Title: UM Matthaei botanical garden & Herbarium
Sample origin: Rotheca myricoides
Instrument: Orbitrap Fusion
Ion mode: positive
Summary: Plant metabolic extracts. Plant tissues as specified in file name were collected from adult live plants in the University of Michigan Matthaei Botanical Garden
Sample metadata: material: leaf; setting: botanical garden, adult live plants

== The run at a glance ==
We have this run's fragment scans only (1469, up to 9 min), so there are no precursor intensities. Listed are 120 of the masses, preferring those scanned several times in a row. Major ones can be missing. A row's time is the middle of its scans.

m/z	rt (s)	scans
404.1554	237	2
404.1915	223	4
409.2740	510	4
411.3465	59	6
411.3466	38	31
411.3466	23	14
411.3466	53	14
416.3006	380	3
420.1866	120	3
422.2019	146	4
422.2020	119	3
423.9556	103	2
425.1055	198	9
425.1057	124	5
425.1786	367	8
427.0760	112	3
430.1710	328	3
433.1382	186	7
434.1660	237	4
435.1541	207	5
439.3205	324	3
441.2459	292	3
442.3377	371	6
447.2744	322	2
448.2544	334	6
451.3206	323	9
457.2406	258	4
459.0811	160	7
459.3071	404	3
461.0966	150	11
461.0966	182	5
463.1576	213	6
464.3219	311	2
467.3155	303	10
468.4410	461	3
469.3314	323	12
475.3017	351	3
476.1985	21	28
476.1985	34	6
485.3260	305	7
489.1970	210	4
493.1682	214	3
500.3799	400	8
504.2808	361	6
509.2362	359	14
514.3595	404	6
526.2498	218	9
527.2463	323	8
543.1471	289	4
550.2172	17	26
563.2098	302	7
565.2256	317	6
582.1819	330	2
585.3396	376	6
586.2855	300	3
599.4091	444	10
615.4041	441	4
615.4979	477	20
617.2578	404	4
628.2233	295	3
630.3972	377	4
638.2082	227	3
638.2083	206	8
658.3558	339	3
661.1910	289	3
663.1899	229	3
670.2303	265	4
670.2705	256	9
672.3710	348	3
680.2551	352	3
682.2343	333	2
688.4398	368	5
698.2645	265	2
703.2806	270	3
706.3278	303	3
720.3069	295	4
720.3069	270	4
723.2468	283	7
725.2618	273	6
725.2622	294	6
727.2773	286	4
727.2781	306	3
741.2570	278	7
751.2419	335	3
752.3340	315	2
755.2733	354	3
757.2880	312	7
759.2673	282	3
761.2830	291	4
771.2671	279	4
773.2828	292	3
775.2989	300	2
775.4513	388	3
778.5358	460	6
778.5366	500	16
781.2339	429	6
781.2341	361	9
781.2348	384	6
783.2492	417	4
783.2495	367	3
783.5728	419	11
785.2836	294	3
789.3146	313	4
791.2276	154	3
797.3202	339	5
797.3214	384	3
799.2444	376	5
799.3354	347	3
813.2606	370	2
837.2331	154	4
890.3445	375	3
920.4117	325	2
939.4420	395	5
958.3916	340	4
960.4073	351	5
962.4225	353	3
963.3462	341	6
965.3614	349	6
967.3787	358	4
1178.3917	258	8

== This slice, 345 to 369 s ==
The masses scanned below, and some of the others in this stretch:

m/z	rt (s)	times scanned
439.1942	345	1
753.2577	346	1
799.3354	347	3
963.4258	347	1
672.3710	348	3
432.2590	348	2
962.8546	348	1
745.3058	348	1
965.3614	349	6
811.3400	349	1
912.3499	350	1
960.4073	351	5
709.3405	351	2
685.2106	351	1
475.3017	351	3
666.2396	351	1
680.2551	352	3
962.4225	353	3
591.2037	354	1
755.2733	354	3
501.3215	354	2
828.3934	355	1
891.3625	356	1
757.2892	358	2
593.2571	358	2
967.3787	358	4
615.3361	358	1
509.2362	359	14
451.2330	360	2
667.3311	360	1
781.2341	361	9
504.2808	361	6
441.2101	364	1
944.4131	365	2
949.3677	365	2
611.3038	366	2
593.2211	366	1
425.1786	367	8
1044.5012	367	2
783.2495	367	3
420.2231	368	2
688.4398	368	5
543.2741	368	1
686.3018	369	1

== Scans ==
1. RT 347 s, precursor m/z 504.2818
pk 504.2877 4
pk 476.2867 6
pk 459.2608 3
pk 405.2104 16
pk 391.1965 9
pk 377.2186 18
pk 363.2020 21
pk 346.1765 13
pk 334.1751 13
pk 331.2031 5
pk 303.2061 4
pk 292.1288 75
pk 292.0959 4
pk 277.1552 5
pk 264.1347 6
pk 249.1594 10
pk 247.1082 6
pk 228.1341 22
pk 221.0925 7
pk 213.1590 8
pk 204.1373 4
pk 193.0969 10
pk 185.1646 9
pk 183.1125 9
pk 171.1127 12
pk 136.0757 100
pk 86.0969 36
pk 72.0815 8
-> Likely formula C25H37N5O6 ([M+H]+, ion C25H38N5O6+). Estimated probability 1.00. Class: Carboxylic acids and derivatives.
Assigned peaks:
- 72.0815 C4H10N+
- 86.0969 C5H12N+
- 136.0757 C8H10NO+
- 171.1127 C8H15N2O2+
- 183.1125 C9H15N2O2+
- 185.1646 C10H21N2O+
- 193.0969 C10H13N2O2+
- 221.0925 C11H13N2O3+
- 228.1341 C10H18N3O3+
- 247.1082 C13H15N2O3+
- 249.1594 C14H21N2O2+
- 264.1347 C13H18N3O3+
- 277.1552 C15H21N2O3+
- 292.1288 C14H18N3O4+
- 303.2061 C18H27N2O2+
- 331.2031 C19H27N2O3+
- 334.1751 C17H24N3O4+
- 346.1765 C18H24N3O4+
- 363.2020 C18H27N4O4+
- 377.2186 C19H29N4O4+
- 391.1965 C19H27N4O5+
- 476.2867 C24H38N5O5+ loss of CO
- 504.2877 precursor

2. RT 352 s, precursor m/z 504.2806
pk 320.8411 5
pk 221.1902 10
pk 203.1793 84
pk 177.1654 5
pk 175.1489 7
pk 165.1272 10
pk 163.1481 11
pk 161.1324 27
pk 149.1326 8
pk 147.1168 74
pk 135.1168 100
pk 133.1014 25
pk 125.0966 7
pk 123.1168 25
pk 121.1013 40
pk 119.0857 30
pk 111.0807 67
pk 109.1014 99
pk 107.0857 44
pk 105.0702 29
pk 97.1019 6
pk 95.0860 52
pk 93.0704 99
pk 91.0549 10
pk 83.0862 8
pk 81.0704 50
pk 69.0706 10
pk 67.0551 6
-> Likely formula C24H38O10 ([M+NH4]+, ion C24H42NO10+). Estimated probability 0.94.
Assigned peaks:
- 67.0551 C5H7+
- 69.0706 C5H9+
- 81.0704 C6H9+
- 83.0862 C6H11+
- 91.0549 C7H7+
- 93.0704 C7H9+
- 95.0860 C7H11+
- 97.1019 C7H13+
- 105.0702 C8H9+
- 107.0857 C8H11+
- 109.1014 C8H13+
- 111.0807 C7H11O+
- 119.0857 C9H11+
- 121.1013 C9H13+
- 123.1168 C9H15+
- 125.0966 C8H13O+
- 133.1014 C10H13+
- 135.1168 C10H15+
- 147.1168 C11H15+
- 149.1326 C11H17+
- 161.1324 C12H17+
- 163.1481 C12H19+
- 165.1272 C11H17O+
- 175.1489 C13H19+
- 203.1793 C15H23+
- 221.1902 C15H25O+

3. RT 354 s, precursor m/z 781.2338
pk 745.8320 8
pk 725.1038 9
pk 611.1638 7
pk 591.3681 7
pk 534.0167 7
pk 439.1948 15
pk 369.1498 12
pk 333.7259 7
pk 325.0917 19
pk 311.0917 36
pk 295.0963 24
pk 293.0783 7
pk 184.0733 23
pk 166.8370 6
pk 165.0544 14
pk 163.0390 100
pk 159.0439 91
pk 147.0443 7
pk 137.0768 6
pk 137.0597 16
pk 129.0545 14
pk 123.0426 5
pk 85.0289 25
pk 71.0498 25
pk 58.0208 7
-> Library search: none. No confident formula. Fragments with one fitting formula: 85.0289 C4H5O2+, 71.0498 C4H7O+.

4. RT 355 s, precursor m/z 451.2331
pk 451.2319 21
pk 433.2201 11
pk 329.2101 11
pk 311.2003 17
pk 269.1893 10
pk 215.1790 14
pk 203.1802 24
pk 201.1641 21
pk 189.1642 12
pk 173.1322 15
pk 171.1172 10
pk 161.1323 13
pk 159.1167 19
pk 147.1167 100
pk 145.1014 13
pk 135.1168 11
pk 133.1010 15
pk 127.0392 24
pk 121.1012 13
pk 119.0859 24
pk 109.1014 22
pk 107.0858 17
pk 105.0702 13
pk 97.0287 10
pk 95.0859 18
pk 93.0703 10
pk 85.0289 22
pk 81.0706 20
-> Ion formula C24H35O8+; adduct and structure open. Estimated probability 0.98.
Assigned peaks:
- 81.0706 C6H9+
- 85.0289 C4H5O2+
- 93.0703 C7H9+
- 95.0859 C7H11+
- 97.0287 C5H5O2+
- 105.0702 C8H9+
- 107.0858 C8H11+
- 109.1014 C8H13+
- 119.0859 C9H11+
- 121.1012 C9H13+
- 127.0392 C6H7O3+
- 133.1010 C10H13+
- 135.1168 C10H15+
- 145.1014 C11H13+
- 147.1167 C11H15+
- 159.1167 C12H15+
- 161.1323 C12H17+
- 171.1172 C13H15+
- 173.1322 C13H17+
- 189.1642 C14H21+
- 201.1641 C15H21+
- 203.1802 C15H23+
- 215.1790 C16H23+
- 269.1893 C19H25O+
- 311.2003 C21H27O2+
- 329.2101 C21H29O3+
- 451.2319 precursor

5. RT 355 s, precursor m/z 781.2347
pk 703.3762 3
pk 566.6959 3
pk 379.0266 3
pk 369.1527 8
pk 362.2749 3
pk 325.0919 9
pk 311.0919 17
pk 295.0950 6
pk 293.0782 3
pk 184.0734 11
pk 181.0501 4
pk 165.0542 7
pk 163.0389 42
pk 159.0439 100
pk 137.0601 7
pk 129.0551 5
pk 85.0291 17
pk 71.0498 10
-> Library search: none. No confident formula. Fragments with one fitting formula: 129.0551 C6H9O3+, 85.0291 C4H5O2+, 71.0498 C4H7O+.

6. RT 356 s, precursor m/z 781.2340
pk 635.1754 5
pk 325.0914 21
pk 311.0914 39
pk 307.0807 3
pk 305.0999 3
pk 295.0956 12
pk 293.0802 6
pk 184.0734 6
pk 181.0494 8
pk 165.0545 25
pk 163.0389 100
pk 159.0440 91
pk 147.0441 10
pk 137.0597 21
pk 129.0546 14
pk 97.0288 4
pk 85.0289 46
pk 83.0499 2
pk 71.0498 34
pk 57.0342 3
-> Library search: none. No confident formula. Fragments with one fitting formula: 85.0289 C4H5O2+, 71.0498 C4H7O+.

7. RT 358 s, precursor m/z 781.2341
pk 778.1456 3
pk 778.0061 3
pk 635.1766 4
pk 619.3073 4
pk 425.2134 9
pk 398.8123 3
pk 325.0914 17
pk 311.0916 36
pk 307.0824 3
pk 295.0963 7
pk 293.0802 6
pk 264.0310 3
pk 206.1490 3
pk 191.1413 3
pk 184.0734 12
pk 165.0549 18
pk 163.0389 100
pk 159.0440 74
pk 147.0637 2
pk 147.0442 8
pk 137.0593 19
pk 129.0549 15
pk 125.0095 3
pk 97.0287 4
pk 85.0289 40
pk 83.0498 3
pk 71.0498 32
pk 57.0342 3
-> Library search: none. No confident formula. Fragments with one fitting formula: 129.0549 C6H9O3+, 85.0289 C4H5O2+, 71.0498 C4H7O+.

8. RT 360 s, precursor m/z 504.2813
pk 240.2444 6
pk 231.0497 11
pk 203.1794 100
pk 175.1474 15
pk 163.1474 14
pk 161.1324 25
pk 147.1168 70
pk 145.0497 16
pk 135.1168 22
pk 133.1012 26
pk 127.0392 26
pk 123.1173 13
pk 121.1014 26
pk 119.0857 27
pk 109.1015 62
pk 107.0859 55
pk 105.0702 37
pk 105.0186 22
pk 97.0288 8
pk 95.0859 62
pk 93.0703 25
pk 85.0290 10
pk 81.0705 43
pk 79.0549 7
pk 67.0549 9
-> Likely formula C24H38O10 ([M+NH4]+, ion C24H42NO10+). Estimated probability 0.99.
Assigned peaks:
- 67.0549 C5H7+
- 79.0549 C6H7+
- 81.0705 C6H9+
- 85.0290 C4H5O2+
- 93.0703 C7H9+
- 95.0859 C7H11+
- 97.0288 C5H5O2+
- 105.0186 C3H5O4+
- 105.0702 C8H9+
- 107.0859 C8H11+
- 109.1015 C8H13+
- 119.0857 C9H11+
- 121.1014 C9H13+
- 123.1173 C9H15+
- 127.0392 C6H7O3+
- 133.1012 C10H13+
- 135.1168 C10H15+
- 145.0497 C6H9O4+
- 147.1168 C11H15+
- 161.1324 C12H17+
- 163.1474 C12H19+
- 175.1474 C13H19+
- 203.1794 C15H23+
- 231.0497 C9H11O7+

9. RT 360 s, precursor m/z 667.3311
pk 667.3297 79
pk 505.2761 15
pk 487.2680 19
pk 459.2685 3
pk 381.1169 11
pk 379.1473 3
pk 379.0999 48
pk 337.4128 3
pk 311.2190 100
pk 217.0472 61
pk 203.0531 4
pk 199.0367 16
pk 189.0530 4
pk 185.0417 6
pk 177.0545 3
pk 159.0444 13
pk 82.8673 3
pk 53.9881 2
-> Likely formula C32H52O13 ([M+Na]+, ion C32H52NaO13+). A better scan would help confirm this. Estimated probability 0.85.
Assigned peaks:
- 159.0444 C10H7O2+
- 185.0417 C6H10NaO5+
- 199.0367 C10H8NaO3+
- 203.0531 C6H12NaO6+
- 217.0472 C10H10NaO4+
- 311.2190 C16H32NaO4+
- 379.0999 C16H20NaO9+
- 487.2680 C26H40NaO7+
- 505.2761 C26H42NaO8+
- 667.3297 precursor

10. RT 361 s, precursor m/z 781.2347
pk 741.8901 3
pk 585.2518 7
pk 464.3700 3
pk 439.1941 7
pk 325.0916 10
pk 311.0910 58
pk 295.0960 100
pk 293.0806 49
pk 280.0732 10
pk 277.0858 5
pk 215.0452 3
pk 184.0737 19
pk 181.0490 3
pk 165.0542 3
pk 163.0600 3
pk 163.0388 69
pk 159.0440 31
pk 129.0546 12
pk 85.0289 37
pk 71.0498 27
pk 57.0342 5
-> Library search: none. No confident formula. Fragments with one fitting formula: 85.0289 C4H5O2+, 71.0498 C4H7O+.

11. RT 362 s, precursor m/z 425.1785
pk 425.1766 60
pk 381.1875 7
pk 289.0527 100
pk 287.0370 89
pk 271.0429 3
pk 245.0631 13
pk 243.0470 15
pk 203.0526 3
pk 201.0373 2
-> Likely formula C19H30O9 ([M+Na]+, ion C19H30NaO9+). Estimated probability 0.98.
Assigned peaks:
- 243.0470 C8H12NaO7+
- 245.0631 C8H14NaO7+
- 287.0370 C9H12NaO9+
- 289.0527 C9H14NaO9+
- 381.1875 C18H30NaO7+ loss of CO2
- 425.1766 precursor
Structure candidates for C19H30O9 [M+Na]+, most likely first:
- 49% C=CC(C)(CCC=C(C)C)OC1OC(COC(=O)CC(=O)O)C(O)C(O)C1O
- 18% CC(C)=CCCC(C)=CCOC1OC(COC(=O)CC(=O)O)C(O)C(O)C1O
- 33% none of these

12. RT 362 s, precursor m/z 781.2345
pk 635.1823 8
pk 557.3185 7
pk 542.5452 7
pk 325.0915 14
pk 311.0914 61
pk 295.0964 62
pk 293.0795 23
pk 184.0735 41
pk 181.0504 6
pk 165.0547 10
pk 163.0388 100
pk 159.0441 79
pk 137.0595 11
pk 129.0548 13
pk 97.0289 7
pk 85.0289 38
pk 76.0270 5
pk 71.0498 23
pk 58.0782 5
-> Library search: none. No confident formula. Fragments with one fitting formula: 129.0548 C6H9O3+, 97.0289 C5H5O2+, 85.0289 C4H5O2+, 71.0498 C4H7O+.

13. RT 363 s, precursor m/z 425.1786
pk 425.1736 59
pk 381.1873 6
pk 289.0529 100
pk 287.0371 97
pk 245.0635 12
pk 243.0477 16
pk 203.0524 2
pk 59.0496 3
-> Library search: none. Ranked ion formulas (unconfirmed): C25H29O4S+, score 0.45; C19H30NaO9+, score 0.42.

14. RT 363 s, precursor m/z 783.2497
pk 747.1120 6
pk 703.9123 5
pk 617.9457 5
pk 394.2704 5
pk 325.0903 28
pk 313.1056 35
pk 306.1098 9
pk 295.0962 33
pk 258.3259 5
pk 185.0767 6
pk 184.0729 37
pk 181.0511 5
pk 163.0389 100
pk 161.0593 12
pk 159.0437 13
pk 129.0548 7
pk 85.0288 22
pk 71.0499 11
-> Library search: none. No confident formula. Fragments with one fitting formula: 129.0548 C6H9O3+, 85.0288 C4H5O2+, 71.0499 C4H7O+.

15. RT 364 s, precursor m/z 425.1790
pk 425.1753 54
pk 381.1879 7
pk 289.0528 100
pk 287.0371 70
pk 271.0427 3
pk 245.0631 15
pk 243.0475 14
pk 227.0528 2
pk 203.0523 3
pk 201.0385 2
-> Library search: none. Ranked ion formulas (unconfirmed): C19H30NaO9+, score 0.38; C25H29O4S+, score 0.08.

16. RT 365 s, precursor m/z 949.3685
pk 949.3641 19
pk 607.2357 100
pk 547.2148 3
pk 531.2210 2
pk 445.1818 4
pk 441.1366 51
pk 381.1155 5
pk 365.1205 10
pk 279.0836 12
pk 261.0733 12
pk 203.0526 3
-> Likely formula C44H62O21 ([M+Na]+, ion C44H62NaO21+). Estimated probability 0.88. Class: Prenol lipids. Another ion of the same compound would help confirm this.
Assigned peaks:
- 261.0733 C12H14NaO5+
- 279.0836 C12H16NaO6+
- 365.1205 C16H22NaO8+
- 381.1155 C16H22NaO9+
- 441.1366 C18H26NaO11+
- 607.2357 C28H40NaO13+
- 949.3641 precursor

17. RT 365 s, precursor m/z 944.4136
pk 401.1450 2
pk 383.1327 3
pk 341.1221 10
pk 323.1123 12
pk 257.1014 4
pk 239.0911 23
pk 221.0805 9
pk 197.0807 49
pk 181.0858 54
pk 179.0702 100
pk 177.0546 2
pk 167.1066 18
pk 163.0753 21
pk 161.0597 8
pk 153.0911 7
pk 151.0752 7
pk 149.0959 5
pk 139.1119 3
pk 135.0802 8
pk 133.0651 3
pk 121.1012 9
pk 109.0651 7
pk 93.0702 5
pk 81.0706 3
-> Appears at about the same time as scan 16, and the two masses fit one molecule, C44H62O21, as [M+Na]+ there and [M+NH4]+ here. So this ion is probably C44H66NO21+.
Assigned peaks:
- 93.0702 C7H9+
- 109.0651 C7H9O+
- 121.1012 C9H13+
- 135.0802 C9H11O+
- 149.0959 C10H13O+
- 151.0752 C9H11O2+
- 153.0911 C9H13O2+
- 161.0597 C10H9O2+
- 163.0753 C10H11O2+
- 167.1066 C10H15O2+
- 179.0702 C10H11O3+
- 181.0858 C10H13O3+
- 197.0807 C10H13O4+
- 221.0805 C12H13O4+
- 239.0911 C12H15O5+
- 323.1123 C16H19O7+
- 341.1221 C16H21O8+

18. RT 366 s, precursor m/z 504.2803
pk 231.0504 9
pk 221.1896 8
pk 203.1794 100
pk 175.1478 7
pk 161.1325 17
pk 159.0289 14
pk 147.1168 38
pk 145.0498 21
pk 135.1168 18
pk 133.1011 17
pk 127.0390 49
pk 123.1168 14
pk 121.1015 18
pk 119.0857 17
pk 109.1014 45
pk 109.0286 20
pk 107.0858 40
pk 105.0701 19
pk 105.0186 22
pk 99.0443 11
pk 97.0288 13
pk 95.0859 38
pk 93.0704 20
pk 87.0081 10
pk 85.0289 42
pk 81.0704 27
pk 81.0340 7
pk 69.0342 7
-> Likely formula C24H38O10 ([M+NH4]+, ion C24H42NO10+). Estimated probability 0.99.
Assigned peaks:
- 69.0342 C4H5O+
- 81.0340 C5H5O+
- 81.0704 C6H9+
- 85.0289 C4H5O2+
- 87.0081 C3H3O3+
- 93.0704 C7H9+
- 95.0859 C7H11+
- 97.0288 C5H5O2+
- 99.0443 C5H7O2+
- 105.0186 C3H5O4+
- 105.0701 C8H9+
- 107.0858 C8H11+
- 109.0286 C6H5O2+
- 109.1014 C8H13+
- 119.0857 C9H11+
- 121.1015 C9H13+
- 123.1168 C9H15+
- 127.0390 C6H7O3+
- 133.1011 C10H13+
- 135.1168 C10H15+
- 145.0498 C6H9O4+
- 147.1168 C11H15+
- 159.0289 C6H7O5+
- 161.1325 C12H17+
- 175.1478 C13H19+
- 203.1794 C15H23+
- 221.1896 C15H25O+
- 231.0504 C9H11O7+

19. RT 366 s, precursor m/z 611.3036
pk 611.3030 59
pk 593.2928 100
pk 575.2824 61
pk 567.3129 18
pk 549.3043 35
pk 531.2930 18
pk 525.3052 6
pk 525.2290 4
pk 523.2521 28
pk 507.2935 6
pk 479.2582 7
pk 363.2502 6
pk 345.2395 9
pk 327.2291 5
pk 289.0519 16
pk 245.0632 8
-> Likely formula C29H48O12 ([M+Na]+, ion C29H48NaO12+). Estimated probability 0.96.
Assigned peaks:
- 245.0632 C8H14NaO7+
- 289.0519 C9H14NaO9+
- 327.2291 C20H32NaO2+
- 345.2395 C20H34NaO3+
- 363.2502 C20H36NaO4+
- 525.2290 C24H38NaO11+ loss of C5H10O
- 531.2930 C28H44NaO8+ loss of CH4O4
- 549.3043 C28H46NaO9+ loss of CH2O3
- 567.3129 C28H48NaO10+ loss of CO2
- 593.2928 C29H46NaO11+ loss of H2O
- 611.3030 precursor

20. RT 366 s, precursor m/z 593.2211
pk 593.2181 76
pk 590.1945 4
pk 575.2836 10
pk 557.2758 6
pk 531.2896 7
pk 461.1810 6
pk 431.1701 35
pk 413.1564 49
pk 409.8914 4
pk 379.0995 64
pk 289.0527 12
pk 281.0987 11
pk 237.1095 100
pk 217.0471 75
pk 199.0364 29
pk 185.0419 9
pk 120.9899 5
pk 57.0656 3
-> Best ion formula, uncertain: C27H38NaO13+. Estimated probability 0.85.
Assigned peaks:
- 120.9899 C4H2NaO3+
- 185.0419 C6H10NaO5+
- 199.0364 C10H8NaO3+
- 217.0471 C10H10NaO4+
- 237.1095 C11H18NaO4+
- 281.0987 C12H18NaO6+
- 289.0527 C9H14NaO9+
- 379.0995 C16H20NaO9+
- 413.1564 C21H26NaO7+
- 593.2181 precursor

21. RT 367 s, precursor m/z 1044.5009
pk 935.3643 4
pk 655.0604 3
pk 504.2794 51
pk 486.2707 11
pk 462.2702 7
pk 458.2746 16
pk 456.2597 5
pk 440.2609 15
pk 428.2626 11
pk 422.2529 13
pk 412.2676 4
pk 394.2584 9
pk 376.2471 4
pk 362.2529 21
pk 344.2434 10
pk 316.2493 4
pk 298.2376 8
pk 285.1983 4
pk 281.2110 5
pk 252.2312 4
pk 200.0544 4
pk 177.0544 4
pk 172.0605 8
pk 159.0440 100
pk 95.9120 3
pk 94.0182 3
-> Best ion formula, uncertain: C48H79NNaO22+. Another ion of the same compound would help confirm this. Estimated probability 0.83.
Assigned peaks:
- 159.0440 C10H7O2+
- 172.0605 C7H10NO4+
- 177.0544 C10H9O3+
- 281.2110 C17H29O3+
- 298.2376 C17H32NO3+
- 344.2434 C18H34NO5+
- 362.2529 C18H36NO6+
- 412.2676 C20H39NNaO6+
- 486.2707 C24H40NO9+

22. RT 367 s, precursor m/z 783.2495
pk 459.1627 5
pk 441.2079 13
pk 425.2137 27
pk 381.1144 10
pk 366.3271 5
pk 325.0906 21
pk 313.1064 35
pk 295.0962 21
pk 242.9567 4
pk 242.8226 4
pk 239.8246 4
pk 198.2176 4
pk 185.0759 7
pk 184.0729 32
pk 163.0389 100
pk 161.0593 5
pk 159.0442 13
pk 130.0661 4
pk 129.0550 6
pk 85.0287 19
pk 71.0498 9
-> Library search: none. No confident formula. Fragments with one fitting formula: 129.0550 C6H9O3+, 85.0287 C4H5O2+, 71.0498 C4H7O+.

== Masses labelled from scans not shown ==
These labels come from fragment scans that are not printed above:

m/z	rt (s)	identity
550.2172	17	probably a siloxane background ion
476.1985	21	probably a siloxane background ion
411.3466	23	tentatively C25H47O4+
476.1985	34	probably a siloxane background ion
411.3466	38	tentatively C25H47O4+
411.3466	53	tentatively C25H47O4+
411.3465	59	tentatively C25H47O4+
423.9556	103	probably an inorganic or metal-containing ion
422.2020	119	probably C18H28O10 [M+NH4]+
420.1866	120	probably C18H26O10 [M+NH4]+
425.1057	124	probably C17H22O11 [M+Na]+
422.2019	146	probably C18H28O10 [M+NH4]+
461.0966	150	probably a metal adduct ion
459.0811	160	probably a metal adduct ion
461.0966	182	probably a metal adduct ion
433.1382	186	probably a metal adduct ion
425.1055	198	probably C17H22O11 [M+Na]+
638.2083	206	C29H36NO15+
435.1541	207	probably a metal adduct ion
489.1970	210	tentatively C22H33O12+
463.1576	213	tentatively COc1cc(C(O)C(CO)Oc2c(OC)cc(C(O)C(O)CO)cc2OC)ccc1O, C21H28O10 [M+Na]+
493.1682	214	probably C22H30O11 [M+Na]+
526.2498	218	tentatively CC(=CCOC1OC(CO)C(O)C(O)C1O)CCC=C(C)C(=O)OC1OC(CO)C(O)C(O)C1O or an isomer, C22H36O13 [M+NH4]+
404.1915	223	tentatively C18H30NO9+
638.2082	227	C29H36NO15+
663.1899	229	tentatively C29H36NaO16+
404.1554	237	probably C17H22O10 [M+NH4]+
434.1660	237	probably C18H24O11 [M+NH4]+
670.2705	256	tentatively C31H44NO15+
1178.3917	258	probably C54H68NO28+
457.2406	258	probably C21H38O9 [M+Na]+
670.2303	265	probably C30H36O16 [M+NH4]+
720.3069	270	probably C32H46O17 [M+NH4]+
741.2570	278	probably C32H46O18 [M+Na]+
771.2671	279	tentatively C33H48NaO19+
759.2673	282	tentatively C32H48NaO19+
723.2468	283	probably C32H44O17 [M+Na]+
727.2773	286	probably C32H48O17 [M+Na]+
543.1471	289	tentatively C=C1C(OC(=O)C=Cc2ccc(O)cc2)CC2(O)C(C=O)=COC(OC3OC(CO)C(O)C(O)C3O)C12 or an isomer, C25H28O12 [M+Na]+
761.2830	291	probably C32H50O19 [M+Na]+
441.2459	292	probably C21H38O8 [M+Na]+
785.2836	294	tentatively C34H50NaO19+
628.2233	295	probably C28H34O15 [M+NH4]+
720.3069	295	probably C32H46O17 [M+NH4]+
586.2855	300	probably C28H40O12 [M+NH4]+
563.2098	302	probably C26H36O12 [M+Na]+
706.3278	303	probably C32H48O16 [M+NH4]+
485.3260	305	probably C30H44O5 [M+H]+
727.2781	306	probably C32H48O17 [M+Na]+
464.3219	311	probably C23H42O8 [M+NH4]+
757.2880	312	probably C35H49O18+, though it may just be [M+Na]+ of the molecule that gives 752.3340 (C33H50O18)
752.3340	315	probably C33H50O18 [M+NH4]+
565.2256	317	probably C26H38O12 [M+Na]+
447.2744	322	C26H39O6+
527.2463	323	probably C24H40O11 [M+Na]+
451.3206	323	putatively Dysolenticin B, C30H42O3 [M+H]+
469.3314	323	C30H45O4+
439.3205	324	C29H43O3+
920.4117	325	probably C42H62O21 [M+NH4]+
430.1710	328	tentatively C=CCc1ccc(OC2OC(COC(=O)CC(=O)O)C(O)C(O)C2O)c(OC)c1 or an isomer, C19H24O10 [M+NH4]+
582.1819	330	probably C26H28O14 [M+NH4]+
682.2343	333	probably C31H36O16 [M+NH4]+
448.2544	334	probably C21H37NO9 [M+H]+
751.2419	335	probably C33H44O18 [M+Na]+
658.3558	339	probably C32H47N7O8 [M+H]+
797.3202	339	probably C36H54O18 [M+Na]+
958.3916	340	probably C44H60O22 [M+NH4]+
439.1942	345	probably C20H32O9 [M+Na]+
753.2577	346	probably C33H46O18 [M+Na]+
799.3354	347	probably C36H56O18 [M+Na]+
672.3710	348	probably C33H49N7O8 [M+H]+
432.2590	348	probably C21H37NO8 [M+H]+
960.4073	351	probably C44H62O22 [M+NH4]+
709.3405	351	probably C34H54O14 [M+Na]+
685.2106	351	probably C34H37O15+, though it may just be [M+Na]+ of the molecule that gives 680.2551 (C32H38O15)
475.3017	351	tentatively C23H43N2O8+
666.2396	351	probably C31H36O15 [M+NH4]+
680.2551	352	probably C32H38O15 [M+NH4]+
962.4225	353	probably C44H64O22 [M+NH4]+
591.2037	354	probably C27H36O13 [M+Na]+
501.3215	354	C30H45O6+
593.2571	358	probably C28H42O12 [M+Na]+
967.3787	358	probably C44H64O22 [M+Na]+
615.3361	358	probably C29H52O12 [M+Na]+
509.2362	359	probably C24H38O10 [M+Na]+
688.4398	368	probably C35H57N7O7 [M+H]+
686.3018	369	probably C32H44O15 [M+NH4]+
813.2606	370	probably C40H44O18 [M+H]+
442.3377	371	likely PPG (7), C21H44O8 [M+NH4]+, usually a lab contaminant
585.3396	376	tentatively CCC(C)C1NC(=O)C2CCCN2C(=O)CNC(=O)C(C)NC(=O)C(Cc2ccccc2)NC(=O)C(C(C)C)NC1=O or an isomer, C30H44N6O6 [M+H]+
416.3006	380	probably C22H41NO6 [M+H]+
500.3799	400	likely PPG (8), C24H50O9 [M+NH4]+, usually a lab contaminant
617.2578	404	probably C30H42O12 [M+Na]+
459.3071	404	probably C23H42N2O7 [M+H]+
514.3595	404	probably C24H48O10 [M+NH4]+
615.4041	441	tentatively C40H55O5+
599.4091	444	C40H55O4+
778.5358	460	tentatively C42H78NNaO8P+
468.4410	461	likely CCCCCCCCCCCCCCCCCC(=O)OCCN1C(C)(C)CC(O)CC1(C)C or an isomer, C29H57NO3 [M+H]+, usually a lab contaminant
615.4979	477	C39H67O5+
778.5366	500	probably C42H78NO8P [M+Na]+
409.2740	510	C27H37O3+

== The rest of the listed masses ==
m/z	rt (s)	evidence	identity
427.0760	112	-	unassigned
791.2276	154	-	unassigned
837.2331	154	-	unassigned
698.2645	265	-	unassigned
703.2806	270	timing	probably [M+H]+ of the molecule that gives 720.3069 (C32H46O17)
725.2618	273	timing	probably [M+Na]+ of the molecule that gives 720.3069 (C32H46O17)
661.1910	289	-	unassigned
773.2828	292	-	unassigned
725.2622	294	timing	probably [M+Na]+ of the molecule that gives 720.3069 (C32H46O17)
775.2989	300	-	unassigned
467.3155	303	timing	probably [M+H-H2O]+ of the molecule that gives 485.3260 (C30H44O5)
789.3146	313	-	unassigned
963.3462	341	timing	probably [M+Na]+ of the molecule that gives 958.3916 (C44H60O22)
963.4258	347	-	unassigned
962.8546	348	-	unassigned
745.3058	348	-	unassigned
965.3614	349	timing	probably [M+Na]+ of the molecule that gives 960.4073 (C44H62O22)
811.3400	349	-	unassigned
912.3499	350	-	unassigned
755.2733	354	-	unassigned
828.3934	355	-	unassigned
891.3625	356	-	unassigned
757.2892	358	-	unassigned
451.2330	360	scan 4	C24H35O8+
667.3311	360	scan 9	probably C32H52O13 [M+Na]+
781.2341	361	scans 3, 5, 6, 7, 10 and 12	unassigned
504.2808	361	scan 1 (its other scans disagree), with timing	probably C25H37N5O6 [M+H]+, though it may just be [M+NH4]+ of the molecule that gives 509.2362 (C24H38O10)
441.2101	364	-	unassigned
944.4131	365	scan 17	probably C44H62O21 [M+NH4]+
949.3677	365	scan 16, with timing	probably [M+Na]+ of the molecule that gives 944.4131 (C44H62O21)
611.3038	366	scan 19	probably C29H48O12 [M+Na]+
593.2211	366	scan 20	tentatively C27H38NaO13+
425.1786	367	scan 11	probably C19H30O9 [M+Na]+
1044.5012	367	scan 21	tentatively C48H79NNaO22+
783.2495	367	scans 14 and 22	unassigned
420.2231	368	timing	probably [M+NH4]+ of the molecule that gives 425.1786 (C19H30O9)
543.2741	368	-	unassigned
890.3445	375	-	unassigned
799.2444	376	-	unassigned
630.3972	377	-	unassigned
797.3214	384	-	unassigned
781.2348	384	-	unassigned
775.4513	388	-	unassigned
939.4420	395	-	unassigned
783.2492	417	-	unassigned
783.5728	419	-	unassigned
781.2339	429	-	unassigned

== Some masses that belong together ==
- At 270 s, 3 masses probably come from one molecule, C32H46O17: 720.3069 [M+NH4]+, 703.2806 [M+H]+ and 725.2618 [M+Na]+.
- At 295 s, 2 masses probably come from one molecule, C32H46O17: 720.3069 [M+NH4]+ and 725.2622 [M+Na]+.
- At 305 s, 2 masses probably come from one molecule, C30H44O5: 485.3260 [M+H]+ and 467.3155 [M+H-H2O]+.
- At 340 s, 2 masses probably come from one molecule, C44H60O22: 958.3916 [M+NH4]+ and 963.3462 [M+Na]+.
- At 351 s, 2 masses probably come from one molecule, C44H62O22: 960.4073 [M+NH4]+ and 965.3614 [M+Na]+.
- At 365 s, 2 masses probably come from one molecule, C44H62O21: 944.4131 [M+NH4]+ and 949.3677 [M+Na]+.
- At 367 s, 2 masses probably come from one molecule, C19H30O9: 425.1786 [M+Na]+ and 420.2231 [M+NH4]+.